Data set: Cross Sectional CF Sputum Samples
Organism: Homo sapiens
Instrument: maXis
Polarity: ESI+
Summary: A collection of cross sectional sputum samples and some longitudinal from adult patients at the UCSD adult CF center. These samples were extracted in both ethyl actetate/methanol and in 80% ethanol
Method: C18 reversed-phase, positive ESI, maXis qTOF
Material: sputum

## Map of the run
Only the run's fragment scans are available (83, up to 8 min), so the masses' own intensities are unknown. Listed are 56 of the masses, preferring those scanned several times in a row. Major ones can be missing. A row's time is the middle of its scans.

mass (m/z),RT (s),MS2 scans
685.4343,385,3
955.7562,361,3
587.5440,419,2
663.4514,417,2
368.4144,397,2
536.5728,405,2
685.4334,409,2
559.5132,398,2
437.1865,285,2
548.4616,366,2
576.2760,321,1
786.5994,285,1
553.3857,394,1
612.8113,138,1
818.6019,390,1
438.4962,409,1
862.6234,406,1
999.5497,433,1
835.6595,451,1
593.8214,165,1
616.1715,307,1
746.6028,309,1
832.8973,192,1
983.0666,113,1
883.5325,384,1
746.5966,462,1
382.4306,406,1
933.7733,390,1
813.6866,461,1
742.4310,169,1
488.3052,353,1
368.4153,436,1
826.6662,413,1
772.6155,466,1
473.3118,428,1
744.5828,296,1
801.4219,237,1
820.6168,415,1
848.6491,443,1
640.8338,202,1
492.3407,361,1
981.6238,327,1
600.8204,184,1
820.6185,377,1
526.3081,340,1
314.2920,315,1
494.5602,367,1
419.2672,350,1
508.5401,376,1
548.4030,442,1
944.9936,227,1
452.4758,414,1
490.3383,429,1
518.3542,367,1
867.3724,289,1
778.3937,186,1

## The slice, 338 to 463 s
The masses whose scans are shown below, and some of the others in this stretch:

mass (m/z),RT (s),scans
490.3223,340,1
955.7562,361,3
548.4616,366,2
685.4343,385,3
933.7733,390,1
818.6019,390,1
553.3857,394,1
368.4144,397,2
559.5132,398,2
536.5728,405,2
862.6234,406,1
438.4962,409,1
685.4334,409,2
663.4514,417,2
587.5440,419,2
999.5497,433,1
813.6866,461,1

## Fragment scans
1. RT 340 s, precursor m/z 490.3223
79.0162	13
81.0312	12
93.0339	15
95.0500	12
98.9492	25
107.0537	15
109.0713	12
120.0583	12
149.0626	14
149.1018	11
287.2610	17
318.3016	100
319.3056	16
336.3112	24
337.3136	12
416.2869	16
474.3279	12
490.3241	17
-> By mass alone: 95.0500 C6H7O+, 93.0339 C6H5O+. No confident formula. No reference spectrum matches.

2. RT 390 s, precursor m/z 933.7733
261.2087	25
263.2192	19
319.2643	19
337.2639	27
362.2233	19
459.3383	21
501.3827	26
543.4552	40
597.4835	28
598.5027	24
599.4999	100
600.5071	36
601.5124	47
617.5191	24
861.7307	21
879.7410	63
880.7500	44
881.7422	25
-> Tentative composition C57H105O9+.

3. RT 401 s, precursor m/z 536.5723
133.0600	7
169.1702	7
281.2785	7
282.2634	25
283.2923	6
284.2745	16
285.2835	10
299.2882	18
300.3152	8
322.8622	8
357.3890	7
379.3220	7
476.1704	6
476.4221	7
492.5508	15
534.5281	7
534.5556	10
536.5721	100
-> By mass alone: 169.1702 C10H21N2+. No confident formula. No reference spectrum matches.

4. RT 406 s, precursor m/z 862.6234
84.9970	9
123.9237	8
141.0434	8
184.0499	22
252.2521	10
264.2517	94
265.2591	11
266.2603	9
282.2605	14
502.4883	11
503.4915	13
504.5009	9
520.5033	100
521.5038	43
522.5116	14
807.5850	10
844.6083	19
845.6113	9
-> The ion is C46H88NO13+. A better scan would help confirm this.

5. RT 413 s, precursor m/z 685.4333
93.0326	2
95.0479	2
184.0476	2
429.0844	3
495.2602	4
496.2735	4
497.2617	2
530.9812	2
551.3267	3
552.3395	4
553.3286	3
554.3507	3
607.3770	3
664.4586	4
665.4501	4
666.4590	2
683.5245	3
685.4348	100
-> Tentative composition C42H63NaO4P+. Another ion of the same compound would help confirm this.

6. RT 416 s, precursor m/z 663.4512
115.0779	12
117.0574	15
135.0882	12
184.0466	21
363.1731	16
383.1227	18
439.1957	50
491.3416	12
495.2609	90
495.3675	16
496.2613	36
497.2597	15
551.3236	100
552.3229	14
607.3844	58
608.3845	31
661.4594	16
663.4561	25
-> The ion is C42H64O4P+. A better scan would help confirm this. Some main peaks are unassigned, so the spectrum may be mixed.

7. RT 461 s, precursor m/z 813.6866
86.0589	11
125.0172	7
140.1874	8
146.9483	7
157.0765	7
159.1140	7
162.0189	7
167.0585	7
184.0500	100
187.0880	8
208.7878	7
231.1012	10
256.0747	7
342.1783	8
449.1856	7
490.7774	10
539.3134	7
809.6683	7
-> By mass alone: 86.0589 C4H8NO+. No confident formula. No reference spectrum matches.

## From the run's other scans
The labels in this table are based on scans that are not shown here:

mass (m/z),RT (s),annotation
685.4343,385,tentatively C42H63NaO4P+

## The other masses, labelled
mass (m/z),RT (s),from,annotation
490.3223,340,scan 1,no label
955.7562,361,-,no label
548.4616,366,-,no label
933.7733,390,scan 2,tentatively C57H105O9+
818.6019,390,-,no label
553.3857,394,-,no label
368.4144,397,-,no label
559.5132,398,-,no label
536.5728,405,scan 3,no label
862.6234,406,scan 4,probably C46H88NO13+
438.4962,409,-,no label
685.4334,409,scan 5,tentatively C42H63NaO4P+
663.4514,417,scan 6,probably C42H64O4P+ (the spectrum may be mixed)
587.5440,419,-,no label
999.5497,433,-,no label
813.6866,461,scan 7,no label